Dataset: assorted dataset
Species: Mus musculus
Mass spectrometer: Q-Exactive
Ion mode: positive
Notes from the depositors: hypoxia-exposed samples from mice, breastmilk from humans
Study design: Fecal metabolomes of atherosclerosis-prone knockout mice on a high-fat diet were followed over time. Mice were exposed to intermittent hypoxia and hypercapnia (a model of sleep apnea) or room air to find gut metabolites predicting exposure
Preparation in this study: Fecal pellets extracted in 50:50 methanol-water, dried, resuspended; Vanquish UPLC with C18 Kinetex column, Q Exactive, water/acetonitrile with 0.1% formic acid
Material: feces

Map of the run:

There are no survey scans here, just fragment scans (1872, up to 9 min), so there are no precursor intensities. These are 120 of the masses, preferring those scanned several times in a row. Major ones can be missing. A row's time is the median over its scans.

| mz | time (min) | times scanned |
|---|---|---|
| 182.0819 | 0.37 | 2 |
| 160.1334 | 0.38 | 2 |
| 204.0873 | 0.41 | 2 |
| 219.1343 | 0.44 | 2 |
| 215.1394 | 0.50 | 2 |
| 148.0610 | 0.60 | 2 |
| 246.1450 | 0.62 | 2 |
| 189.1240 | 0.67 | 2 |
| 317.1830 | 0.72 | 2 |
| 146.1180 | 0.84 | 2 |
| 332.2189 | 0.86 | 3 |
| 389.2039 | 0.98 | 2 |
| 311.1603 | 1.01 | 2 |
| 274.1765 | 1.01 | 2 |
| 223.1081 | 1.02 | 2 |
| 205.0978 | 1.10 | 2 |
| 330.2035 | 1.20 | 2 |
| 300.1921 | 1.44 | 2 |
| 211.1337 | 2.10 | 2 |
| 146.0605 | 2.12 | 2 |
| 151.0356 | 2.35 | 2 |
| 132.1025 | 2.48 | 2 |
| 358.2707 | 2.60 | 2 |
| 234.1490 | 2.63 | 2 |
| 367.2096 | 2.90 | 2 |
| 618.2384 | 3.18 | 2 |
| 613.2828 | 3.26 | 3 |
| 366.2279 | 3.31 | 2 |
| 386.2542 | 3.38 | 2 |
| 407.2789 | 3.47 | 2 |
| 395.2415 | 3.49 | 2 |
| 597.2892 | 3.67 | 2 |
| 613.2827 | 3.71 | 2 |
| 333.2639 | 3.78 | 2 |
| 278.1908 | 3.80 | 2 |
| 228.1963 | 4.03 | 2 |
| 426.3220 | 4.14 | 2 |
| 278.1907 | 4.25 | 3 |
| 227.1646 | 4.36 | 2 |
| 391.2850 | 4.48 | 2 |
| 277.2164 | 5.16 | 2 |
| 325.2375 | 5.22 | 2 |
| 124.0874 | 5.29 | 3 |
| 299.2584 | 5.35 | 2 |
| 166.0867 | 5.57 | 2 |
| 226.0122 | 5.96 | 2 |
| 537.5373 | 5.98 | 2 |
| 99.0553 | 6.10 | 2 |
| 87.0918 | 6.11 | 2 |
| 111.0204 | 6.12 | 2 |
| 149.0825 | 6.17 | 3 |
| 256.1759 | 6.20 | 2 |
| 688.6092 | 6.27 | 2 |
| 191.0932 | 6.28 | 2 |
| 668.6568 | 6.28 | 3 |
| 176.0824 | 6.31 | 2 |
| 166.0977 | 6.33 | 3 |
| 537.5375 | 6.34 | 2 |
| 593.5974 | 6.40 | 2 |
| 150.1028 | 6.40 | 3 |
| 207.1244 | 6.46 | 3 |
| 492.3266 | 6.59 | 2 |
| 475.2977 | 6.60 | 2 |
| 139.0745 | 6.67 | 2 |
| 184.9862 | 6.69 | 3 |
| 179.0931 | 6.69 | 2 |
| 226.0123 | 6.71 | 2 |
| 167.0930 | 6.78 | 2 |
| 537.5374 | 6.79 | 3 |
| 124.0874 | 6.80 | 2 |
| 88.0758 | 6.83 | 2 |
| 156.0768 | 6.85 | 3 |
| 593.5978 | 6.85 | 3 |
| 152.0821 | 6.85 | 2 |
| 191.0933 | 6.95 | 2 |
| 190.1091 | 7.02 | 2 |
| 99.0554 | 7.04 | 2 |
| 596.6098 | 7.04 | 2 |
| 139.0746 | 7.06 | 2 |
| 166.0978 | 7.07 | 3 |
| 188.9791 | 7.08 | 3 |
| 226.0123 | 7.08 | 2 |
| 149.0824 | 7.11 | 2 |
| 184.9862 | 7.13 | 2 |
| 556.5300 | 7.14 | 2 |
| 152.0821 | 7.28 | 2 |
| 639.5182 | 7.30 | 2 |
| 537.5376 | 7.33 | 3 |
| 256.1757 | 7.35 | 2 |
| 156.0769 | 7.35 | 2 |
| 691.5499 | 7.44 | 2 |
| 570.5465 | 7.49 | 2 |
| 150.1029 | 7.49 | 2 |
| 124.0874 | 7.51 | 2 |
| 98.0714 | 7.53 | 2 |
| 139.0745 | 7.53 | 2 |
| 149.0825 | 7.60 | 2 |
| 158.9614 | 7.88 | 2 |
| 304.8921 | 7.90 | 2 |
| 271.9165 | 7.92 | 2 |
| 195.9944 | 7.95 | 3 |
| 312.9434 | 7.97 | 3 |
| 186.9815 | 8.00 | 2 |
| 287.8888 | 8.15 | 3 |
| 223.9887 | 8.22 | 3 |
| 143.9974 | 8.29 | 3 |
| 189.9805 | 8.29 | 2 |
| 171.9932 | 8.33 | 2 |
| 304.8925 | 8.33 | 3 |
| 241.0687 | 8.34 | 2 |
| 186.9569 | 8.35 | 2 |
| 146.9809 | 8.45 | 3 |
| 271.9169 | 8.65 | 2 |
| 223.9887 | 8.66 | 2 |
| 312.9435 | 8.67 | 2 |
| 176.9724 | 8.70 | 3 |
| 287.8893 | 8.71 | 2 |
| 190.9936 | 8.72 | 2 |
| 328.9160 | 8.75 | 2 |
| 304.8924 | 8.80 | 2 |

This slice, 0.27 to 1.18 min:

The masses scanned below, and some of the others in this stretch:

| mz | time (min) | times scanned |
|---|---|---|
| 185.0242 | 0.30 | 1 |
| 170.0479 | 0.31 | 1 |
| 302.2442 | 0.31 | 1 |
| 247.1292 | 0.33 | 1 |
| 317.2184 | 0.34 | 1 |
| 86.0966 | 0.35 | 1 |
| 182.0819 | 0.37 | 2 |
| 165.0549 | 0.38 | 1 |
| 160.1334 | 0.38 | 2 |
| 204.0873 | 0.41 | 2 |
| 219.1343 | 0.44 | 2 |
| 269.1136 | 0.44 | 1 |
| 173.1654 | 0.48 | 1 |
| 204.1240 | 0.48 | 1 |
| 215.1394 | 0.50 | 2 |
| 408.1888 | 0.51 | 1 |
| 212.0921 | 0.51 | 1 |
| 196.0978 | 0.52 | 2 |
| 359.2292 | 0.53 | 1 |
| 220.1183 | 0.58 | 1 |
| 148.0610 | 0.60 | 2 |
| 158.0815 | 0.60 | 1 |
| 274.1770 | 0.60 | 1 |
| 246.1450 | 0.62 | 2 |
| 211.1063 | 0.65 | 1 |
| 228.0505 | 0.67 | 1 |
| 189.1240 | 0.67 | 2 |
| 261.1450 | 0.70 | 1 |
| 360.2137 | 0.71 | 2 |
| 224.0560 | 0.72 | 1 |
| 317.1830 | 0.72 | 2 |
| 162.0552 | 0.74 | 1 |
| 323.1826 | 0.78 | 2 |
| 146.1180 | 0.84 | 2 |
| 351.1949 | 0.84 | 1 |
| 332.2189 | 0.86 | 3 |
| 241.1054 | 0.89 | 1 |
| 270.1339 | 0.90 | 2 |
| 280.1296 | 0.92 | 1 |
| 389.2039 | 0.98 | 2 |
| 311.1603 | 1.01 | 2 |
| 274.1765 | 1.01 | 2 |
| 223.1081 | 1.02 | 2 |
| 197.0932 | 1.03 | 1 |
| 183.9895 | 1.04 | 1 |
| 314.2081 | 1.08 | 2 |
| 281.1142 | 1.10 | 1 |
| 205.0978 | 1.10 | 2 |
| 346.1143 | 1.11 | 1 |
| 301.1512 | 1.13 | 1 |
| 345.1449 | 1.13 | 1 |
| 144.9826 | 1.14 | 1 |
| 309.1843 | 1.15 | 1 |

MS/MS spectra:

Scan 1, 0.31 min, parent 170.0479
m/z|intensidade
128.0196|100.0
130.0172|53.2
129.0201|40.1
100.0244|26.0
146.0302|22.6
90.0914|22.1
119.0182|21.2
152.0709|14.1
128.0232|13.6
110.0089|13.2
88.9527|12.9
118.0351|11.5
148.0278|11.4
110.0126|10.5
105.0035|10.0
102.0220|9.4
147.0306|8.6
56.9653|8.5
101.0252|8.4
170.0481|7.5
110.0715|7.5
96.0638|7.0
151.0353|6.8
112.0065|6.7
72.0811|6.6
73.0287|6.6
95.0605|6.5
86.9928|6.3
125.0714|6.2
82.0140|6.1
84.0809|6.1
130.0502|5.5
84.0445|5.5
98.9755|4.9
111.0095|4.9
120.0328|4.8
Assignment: Ion formula probably C4H12NO4S+. The call may need more than this one scan. Much of the strong signal is not assigned to this ion.

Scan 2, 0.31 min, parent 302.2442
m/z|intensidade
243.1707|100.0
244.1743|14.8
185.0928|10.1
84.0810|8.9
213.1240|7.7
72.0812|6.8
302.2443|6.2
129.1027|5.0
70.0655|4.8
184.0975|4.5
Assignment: Precursor loses C3H9N to 243.1707. By mass alone: 129.1027 C6H13N2O+, 84.0810 C5H10N+, 72.0812 C4H10N+. Formula candidates: C15H32N3O3+, score 0.17.

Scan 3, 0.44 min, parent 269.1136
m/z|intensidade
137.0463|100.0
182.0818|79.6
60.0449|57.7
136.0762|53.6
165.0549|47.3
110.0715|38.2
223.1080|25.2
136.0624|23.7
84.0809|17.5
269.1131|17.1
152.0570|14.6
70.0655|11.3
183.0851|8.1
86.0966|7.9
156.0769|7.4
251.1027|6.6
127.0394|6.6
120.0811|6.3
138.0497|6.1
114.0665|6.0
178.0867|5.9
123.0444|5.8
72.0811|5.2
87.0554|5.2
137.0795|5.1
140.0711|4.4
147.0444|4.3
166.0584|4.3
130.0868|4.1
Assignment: Tentatively Ser-Tyr, NC(CO)C(=O)NC(Cc1ccc(O)cc1)C(=O)O or a related isomer (C12H16N2O5, [M+H]+). (p = 0.67). Likely class: Carboxylic acids and derivatives.
Assigned peaks:
60.0449 = C2H6NO+
70.0655 = C4H8N+
72.0811 = C4H10N+
84.0809 = C5H10N+
86.0966 = C5H12N+
87.0554 = C3H7N2O+
120.0811 = C8H10N+
123.0444 = C7H7O2+
127.0394 = C6H7O3+
130.0868 = C6H12NO2+
136.0762 = C8H10NO+
140.0711 = C7H10NO2+
147.0444 = C9H7O2+
165.0549 = C9H9O3+
178.0867 = C10H12NO2+
182.0818 = C9H12NO3+
223.1080 = C11H15N2O3+
251.1027 = C12H15N2O4+
269.1131 = C12H17N2O5+ precursor

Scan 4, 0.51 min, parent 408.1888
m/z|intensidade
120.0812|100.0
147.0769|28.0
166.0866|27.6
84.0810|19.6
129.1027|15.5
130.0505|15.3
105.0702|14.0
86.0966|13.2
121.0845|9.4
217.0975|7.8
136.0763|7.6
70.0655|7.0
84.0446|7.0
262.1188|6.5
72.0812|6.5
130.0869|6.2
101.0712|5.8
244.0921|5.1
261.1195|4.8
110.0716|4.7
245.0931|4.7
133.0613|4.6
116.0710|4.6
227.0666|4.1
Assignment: Likely Phe-Asn-Gln, NC(=O)CCC(NC(=O)C(CC(N)=O)NC(=O)C(N)Cc1ccccc1)C(=O)O or a close isomer (C18H25N5O6, [M+H]+). (p = 0.74). Likely class: Polypeptides.
Assigned peaks:
70.0655 = C4H8N+
72.0812 = C4H10N+
84.0446 = C4H6NO+
84.0810 = C5H10N+
86.0966 = C5H12N+
101.0712 = C4H9N2O+
105.0702 = C8H9+
110.0716 = C5H8N3+
116.0710 = C5H10NO2+
120.0812 = C8H10N+
129.1027 = C6H13N2O+
130.0505 = C5H8NO3+
130.0869 = C6H12NO2+
133.0613 = C4H9N2O3+
136.0763 = C8H10NO+
147.0769 = C5H11N2O3+
166.0866 = C9H12NO2+
217.0975 = C12H13N2O2+
227.0666 = C9H11N2O5+
245.0931 = C13H13N2O3+
261.1195 = C9H17N4O5+
262.1188 = C13H16N3O3+

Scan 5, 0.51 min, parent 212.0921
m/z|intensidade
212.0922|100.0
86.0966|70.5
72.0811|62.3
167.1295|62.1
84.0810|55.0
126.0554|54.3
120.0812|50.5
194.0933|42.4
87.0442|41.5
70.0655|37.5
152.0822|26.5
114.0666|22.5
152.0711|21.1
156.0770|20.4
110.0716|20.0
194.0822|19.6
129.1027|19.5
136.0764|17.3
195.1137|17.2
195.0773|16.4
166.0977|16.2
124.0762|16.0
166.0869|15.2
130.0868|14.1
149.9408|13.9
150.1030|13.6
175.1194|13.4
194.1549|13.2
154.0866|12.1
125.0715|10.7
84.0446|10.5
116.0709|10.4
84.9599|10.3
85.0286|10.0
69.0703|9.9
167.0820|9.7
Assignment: Ion formula probably C10H14NO4+. (p = 0.69).
Assigned peaks:
69.0703 = C5H9+
70.0655 = C4H8N+
72.0811 = C4H10N+
84.0446 = C4H6NO+
84.0810 = C5H10N+
85.0286 = C4H5O2+
87.0442 = C4H7O2+
116.0709 = C5H10NO2+
120.0812 = C8H10N+
124.0762 = C7H10NO+
126.0554 = C6H8NO2+
130.0868 = C6H12NO2+
136.0764 = C8H10NO+
152.0711 = C8H10NO2+
154.0866 = C8H12NO2+
166.0869 = C9H12NO2+
194.0822 = C10H12NO3+
212.0922 = C10H14NO4+ precursor

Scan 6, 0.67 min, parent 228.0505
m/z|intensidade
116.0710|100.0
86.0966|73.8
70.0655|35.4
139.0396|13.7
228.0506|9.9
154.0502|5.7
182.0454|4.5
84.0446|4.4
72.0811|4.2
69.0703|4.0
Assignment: The ion is C9H10NO6+.

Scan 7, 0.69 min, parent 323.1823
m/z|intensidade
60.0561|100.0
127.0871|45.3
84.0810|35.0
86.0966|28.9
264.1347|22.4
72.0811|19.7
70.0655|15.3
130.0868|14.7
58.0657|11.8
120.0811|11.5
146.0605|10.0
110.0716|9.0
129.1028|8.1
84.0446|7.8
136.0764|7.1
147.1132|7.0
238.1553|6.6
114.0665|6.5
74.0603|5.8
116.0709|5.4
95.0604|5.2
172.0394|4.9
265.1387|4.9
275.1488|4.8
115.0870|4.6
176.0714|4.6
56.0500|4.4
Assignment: By mass alone: 147.1132 C6H15N2O2+, 130.0868 C6H12NO2+, 129.1028 C6H13N2O+, 127.0871 C6H11N2O+, 120.0811 C8H10N+, 116.0709 C5H10NO2+, 114.0665 C4H8N3O+, 110.0716 C5H8N3+, 95.0604 C5H7N2+, 86.0966 C5H12N+, 84.0810 C5H10N+, 84.0446 C4H6NO+, 74.0603 C3H8NO+, 72.0811 C4H10N+, 70.0655 C4H8N+, 58.0657 C3H8N+. Commonly read as 86.0966 (leucine or isoleucine immonium), 84.0810 (lysine or pipecolate immonium), 70.0655 (proline immonium), though other structures fit.

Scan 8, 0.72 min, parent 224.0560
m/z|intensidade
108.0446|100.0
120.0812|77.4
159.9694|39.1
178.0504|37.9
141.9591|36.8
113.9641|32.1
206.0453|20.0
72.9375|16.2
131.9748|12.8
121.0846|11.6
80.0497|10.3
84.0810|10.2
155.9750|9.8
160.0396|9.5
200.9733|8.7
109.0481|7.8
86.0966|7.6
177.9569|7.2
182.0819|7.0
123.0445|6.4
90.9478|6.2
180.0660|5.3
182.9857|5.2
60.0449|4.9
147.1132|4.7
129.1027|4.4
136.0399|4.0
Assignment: C10H10NO5+; most likely C10H9NO5 as [M+H]+. No structure assigned. (p = 0.82).
Assigned peaks:
60.0449 = C2H6NO+
80.0497 = C5H6N+
108.0446 = C6H6NO+
123.0445 = C7H7O2+
136.0399 = C7H6NO2+
160.0396 = C9H6NO2+
178.0504 = C9H8NO3+
180.0660 = C9H10NO3+
206.0453 = C10H8NO4+

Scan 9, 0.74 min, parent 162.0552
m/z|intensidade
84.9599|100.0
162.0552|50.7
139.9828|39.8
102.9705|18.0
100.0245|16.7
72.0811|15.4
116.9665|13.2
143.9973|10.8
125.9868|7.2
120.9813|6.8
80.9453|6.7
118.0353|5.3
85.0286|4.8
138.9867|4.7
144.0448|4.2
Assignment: Ion formula probably C9H8NO2+. The call may need more than this one scan. Much of the strong signal is not assigned to this ion.

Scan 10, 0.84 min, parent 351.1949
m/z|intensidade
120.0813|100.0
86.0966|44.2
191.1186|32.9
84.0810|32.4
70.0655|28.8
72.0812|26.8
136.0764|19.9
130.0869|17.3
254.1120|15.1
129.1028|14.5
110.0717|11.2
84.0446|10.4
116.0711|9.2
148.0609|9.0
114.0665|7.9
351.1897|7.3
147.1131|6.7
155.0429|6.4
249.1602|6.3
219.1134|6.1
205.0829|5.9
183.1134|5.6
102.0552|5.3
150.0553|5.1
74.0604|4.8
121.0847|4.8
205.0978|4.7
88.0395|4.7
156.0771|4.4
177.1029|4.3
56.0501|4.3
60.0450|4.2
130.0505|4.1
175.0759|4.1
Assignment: By mass alone: 148.0609 C5H10NO4+, 147.1131 C6H15N2O2+, 136.0764 C8H10NO+, 130.0869 C6H12NO2+, 129.1028 C6H13N2O+, 120.0813 C8H10N+, 116.0711 C5H10NO2+, 114.0665 C4H8N3O+, 110.0717 C5H8N3+, 102.0552 C4H8NO2+, 86.0966 C5H12N+, 84.0810 C5H10N+, 84.0446 C4H6NO+, 72.0812 C4H10N+, 70.0655 C4H8N+. Commonly read as 136.0764 (tyrosine immonium), 120.0813 (phenylalanine immonium), 86.0966 (leucine or isoleucine immonium), though other structures fit.

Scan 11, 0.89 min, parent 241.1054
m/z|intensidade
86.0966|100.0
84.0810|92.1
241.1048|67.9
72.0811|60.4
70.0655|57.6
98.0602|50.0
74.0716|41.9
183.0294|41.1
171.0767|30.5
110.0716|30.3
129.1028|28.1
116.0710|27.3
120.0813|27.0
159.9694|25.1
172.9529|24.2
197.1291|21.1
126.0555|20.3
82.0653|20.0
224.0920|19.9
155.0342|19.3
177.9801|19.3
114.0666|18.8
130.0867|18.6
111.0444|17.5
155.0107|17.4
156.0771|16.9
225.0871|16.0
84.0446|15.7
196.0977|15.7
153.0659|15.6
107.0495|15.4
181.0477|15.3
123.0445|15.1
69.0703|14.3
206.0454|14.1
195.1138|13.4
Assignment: By mass alone: 171.0767 C7H11N2O3+, 156.0771 C6H10N3O2+, 130.0867 C6H12NO2+, 129.1028 C6H13N2O+, 120.0813 C8H10N+, 116.0710 C5H10NO2+, 114.0666 C4H8N3O+, 111.0444 C6H7O2+, 110.0716 C5H8N3+, 98.0602 C5H8NO+, 86.0966 C5H12N+, 84.0810 C5H10N+, 84.0446 C4H6NO+, 82.0653 C5H8N+, 74.0716 C2H8N3+, 72.0811 C4H10N+, 70.0655 C4H8N+, 69.0703 C5H9+. Commonly read as 120.0813 (phenylalanine immonium), 110.0716 (histidine immonium), 86.0966 (leucine or isoleucine immonium), though other structures fit.

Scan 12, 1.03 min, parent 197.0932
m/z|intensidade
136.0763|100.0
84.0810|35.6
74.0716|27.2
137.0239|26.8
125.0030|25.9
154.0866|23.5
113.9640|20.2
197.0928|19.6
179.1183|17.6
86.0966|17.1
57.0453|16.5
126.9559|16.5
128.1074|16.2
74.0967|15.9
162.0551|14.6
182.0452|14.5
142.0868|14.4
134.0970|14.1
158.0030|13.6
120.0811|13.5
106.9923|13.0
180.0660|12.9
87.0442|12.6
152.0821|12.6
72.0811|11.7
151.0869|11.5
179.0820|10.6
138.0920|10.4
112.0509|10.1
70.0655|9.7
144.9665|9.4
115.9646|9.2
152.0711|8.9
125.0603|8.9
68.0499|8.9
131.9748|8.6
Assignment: C9H13N2O3+; most likely C9H12N2O3 as [M+H]+. No structure assigned. (p = 0.81).
Assigned peaks:
57.0453 = C2H5N2+
68.0499 = C4H6N+
70.0655 = C4H8N+
72.0811 = C4H10N+
84.0810 = C5H10N+
87.0442 = C4H7O2+
120.0811 = C8H10N+
125.0603 = C7H9O2+
136.0763 = C8H10NO+
137.0239 = C7H5O3+
138.0920 = C8H12NO+
142.0868 = C7H12NO2+
151.0869 = C8H11N2O+
152.0711 = C8H10NO2+
154.0866 = C8H12NO2+
162.0551 = C9H8NO2+
179.0820 = C9H11N2O2+
180.0660 = C9H10NO3+
197.0928 = C9H13N2O3+ precursor

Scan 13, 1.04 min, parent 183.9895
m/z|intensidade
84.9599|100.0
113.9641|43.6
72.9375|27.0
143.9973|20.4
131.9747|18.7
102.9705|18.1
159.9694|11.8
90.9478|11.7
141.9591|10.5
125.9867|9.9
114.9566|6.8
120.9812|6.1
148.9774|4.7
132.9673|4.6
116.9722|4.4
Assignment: Likely inorganic or metal-containing ion. (p = 0.80)

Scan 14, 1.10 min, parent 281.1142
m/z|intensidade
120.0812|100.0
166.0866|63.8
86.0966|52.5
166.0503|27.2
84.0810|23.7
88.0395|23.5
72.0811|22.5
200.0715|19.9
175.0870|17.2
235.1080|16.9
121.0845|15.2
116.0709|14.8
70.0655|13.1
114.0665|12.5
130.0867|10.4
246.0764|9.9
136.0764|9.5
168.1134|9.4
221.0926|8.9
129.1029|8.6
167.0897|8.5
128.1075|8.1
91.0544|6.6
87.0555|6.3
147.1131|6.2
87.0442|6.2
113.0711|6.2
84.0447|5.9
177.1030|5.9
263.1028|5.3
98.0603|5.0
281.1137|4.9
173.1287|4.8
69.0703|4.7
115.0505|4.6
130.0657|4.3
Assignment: Likely Asp-Phe, NC(CC(=O)O)C(=O)NC(Cc1ccccc1)C(=O)O or a close isomer (C13H16N2O5, [M+H]+). (p = 0.81). Likely class: Carboxylic acids and derivatives.
Assigned peaks:
69.0703 = C5H9+
70.0655 = C4H8N+
72.0811 = C4H10N+
84.0447 = C4H6NO+
84.0810 = C5H10N+
86.0966 = C5H12N+
87.0442 = C4H7O2+
87.0555 = C3H7N2O+
88.0395 = C3H6NO2+
91.0544 = C7H7+
98.0603 = C5H8NO+
113.0711 = C5H9N2O+
115.0505 = C4H7N2O2+
116.0709 = C5H10NO2+
120.0812 = C8H10N+
128.1075 = C7H14NO+
129.1029 = C6H13N2O+
130.0657 = C9H8N+
130.0867 = C6H12NO2+
136.0764 = C8H10NO+
166.0503 = C8H8NO3+
166.0866 = C9H12NO2+
175.0870 = C10H11N2O+
177.1030 = C10H13N2O+
200.0715 = C12H10NO2+
221.0926 = C11H13N2O3+
235.1080 = C12H15N2O3+
246.0764 = C13H12NO4+
263.1028 = C13H15N2O4+
281.1137 = C13H17N2O5+ precursor

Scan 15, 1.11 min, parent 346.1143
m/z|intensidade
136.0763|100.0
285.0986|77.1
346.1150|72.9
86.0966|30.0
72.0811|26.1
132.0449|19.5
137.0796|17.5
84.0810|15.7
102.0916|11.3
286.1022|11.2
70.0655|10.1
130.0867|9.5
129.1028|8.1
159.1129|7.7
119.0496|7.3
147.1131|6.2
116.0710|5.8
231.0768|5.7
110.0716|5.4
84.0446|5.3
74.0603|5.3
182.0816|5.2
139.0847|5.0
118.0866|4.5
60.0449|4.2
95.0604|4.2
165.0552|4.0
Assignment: By mass alone: 159.1129 C7H15N2O2+, 136.0763 C8H10NO+, 130.0867 C6H12NO2+, 129.1028 C6H13N2O+, 116.0710 C5H10NO2+, 110.0716 C5H8N3+, 102.0916 C5H12NO+, 86.0966 C5H12N+, 84.0810 C5H10N+, 84.0446 C4H6NO+, 74.0603 C3H8NO+, 72.0811 C4H10N+, 70.0655 C4H8N+. Commonly read as 136.0763 (tyrosine immonium), 86.0966 (leucine or isoleucine immonium), 84.0810 (lysine or pipecolate immonium), though other structures fit. Formula candidates: C11H22N3NaO6P+, score 0.20.

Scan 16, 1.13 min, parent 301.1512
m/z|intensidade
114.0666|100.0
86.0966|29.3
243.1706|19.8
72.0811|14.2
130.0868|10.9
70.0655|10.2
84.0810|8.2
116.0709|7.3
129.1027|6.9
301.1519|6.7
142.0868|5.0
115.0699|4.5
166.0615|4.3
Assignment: C12H21N4O5+; most likely C12H20N4O5 as [M+H]+. No structure assigned. (p = 0.84).
Assigned peaks:
70.0655 = C4H8N+
72.0811 = C4H10N+
84.0810 = C5H10N+
86.0966 = C5H12N+
114.0666 = C4H8N3O+
129.1027 = C6H13N2O+
130.0868 = C6H12NO2+
142.0868 = C7H12NO2+
166.0615 = C7H8N3O2+
301.1519 = C12H21N4O5+ precursor

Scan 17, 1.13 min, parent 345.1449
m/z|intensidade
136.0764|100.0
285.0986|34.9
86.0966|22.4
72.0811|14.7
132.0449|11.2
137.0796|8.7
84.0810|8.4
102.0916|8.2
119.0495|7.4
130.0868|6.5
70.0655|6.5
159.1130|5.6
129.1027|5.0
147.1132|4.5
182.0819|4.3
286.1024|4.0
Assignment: Tentatively Tyr-Tyr, NC(Cc1ccc(O)cc1)C(=O)NC(Cc1ccc(O)cc1)C(=O)O or a related isomer (C18H20N2O5, [M+H]+). (p = 0.66). Likely class: Carboxylic acids and derivatives.
Assigned peaks:
70.0655 = C4H8N+
72.0811 = C4H10N+
84.0810 = C5H10N+
86.0966 = C5H12N+
102.0916 = C5H12NO+
119.0495 = C8H7O+
129.1027 = C6H13N2O+
130.0868 = C6H12NO2+
132.0449 = C8H6NO+
136.0764 = C8H10NO+
147.1132 = C6H15N2O2+
159.1130 = C7H15N2O2+
182.0819 = C9H12NO3+

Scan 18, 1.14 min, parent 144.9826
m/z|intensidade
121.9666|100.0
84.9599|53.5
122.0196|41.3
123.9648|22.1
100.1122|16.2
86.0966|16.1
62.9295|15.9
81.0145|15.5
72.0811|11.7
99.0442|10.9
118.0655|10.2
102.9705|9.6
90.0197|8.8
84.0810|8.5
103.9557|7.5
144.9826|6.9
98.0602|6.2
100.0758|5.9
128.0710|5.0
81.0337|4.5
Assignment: Likely inorganic or metal-containing ion. A better scan would help confirm this. (p = 0.78)

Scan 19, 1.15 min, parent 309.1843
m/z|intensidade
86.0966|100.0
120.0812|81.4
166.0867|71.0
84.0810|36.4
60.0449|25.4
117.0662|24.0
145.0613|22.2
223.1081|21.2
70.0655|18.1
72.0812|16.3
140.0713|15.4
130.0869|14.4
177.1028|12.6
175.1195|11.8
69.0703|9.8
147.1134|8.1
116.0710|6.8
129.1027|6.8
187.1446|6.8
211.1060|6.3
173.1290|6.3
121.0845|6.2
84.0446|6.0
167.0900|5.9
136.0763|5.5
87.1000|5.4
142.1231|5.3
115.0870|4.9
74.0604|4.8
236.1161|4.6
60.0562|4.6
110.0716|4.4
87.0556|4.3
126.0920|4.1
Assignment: By mass alone: 173.1290 C8H17N2O2+, 147.1134 C6H15N2O2+, 142.1231 C8H16NO+, 130.0869 C6H12NO2+, 129.1027 C6H13N2O+, 120.0812 C8H10N+, 117.0662 C4H9N2O2+, 116.0710 C5H10NO2+, 86.0966 C5H12N+, 84.0810 C5H10N+, 84.0446 C4H6NO+, 72.0812 C4H10N+, 70.0655 C4H8N+, 69.0703 C5H9+, 60.0449 C2H6NO+. Commonly read as 120.0812 (phenylalanine immonium), 86.0966 (leucine or isoleucine immonium), 84.0810 (lysine or pipecolate immonium), though other structures fit. Formula candidates: C13H29N2O4S+, score 0.30.

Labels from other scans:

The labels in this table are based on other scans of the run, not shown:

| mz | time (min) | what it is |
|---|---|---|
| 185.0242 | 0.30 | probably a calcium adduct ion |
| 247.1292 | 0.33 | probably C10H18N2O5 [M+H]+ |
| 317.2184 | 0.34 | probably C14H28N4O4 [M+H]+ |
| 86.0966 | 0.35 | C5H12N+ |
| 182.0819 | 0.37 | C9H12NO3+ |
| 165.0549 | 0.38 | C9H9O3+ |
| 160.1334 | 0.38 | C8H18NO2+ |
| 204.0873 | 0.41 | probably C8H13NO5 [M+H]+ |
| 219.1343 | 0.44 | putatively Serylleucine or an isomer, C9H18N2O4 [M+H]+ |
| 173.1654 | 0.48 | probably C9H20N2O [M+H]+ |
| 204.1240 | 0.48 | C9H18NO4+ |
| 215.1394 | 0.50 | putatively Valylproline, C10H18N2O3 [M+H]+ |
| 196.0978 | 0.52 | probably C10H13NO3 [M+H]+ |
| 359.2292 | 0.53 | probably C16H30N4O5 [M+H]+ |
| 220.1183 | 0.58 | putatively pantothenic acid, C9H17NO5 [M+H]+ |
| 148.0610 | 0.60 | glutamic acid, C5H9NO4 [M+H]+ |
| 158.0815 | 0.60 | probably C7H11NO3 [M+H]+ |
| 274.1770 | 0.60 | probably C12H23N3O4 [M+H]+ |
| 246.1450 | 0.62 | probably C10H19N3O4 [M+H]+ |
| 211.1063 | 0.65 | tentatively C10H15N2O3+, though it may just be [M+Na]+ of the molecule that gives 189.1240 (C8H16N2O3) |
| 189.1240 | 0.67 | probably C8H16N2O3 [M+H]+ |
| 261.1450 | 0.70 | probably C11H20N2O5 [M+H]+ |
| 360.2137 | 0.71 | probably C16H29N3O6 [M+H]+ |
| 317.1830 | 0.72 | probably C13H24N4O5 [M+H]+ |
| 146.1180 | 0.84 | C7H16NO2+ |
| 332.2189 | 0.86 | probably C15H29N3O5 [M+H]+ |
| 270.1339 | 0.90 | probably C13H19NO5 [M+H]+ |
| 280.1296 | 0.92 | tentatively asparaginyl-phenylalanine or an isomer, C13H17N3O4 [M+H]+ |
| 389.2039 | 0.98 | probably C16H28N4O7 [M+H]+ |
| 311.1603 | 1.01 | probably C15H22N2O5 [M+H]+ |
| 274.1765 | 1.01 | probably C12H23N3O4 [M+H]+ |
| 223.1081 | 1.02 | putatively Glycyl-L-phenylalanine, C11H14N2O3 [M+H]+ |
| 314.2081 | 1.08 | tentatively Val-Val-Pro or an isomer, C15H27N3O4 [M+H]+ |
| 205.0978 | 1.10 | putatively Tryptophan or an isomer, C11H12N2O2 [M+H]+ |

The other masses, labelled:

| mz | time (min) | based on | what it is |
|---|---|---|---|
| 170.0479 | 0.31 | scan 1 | tentatively C4H12NO4S+ (the spectrum may be mixed) |
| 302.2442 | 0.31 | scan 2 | unknown |
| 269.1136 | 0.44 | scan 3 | tentatively Ser-Tyr or an isomer, C12H16N2O5 [M+H]+ |
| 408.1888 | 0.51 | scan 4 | likely Phe-Asn-Gln or an isomer, C18H25N5O6 [M+H]+ |
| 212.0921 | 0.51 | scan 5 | tentatively C10H14NO4+ |
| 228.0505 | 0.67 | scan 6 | probably C9H10NO6+ |
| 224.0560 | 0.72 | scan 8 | probably C10H9NO5 [M+H]+ |
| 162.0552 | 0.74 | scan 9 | tentatively C9H8NO2+ (the spectrum may be mixed) |
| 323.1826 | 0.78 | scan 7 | unknown |
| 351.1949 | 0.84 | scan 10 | unknown |
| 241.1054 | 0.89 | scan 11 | unknown |
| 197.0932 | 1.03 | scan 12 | probably C9H12N2O3 [M+H]+ |
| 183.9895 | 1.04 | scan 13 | probably an inorganic or metal-containing ion |
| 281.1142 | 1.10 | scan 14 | likely Asp-Phe or an isomer, C13H16N2O5 [M+H]+ |
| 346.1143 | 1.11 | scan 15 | unknown |
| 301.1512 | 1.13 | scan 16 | probably C12H20N4O5 [M+H]+ |
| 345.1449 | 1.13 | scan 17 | tentatively Tyr-Tyr or an isomer, C18H20N2O5 [M+H]+ |
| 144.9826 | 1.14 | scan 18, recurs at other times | probably an inorganic or metal-containing ion (perhaps background, or a peak's tail) |
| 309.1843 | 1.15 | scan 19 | unknown |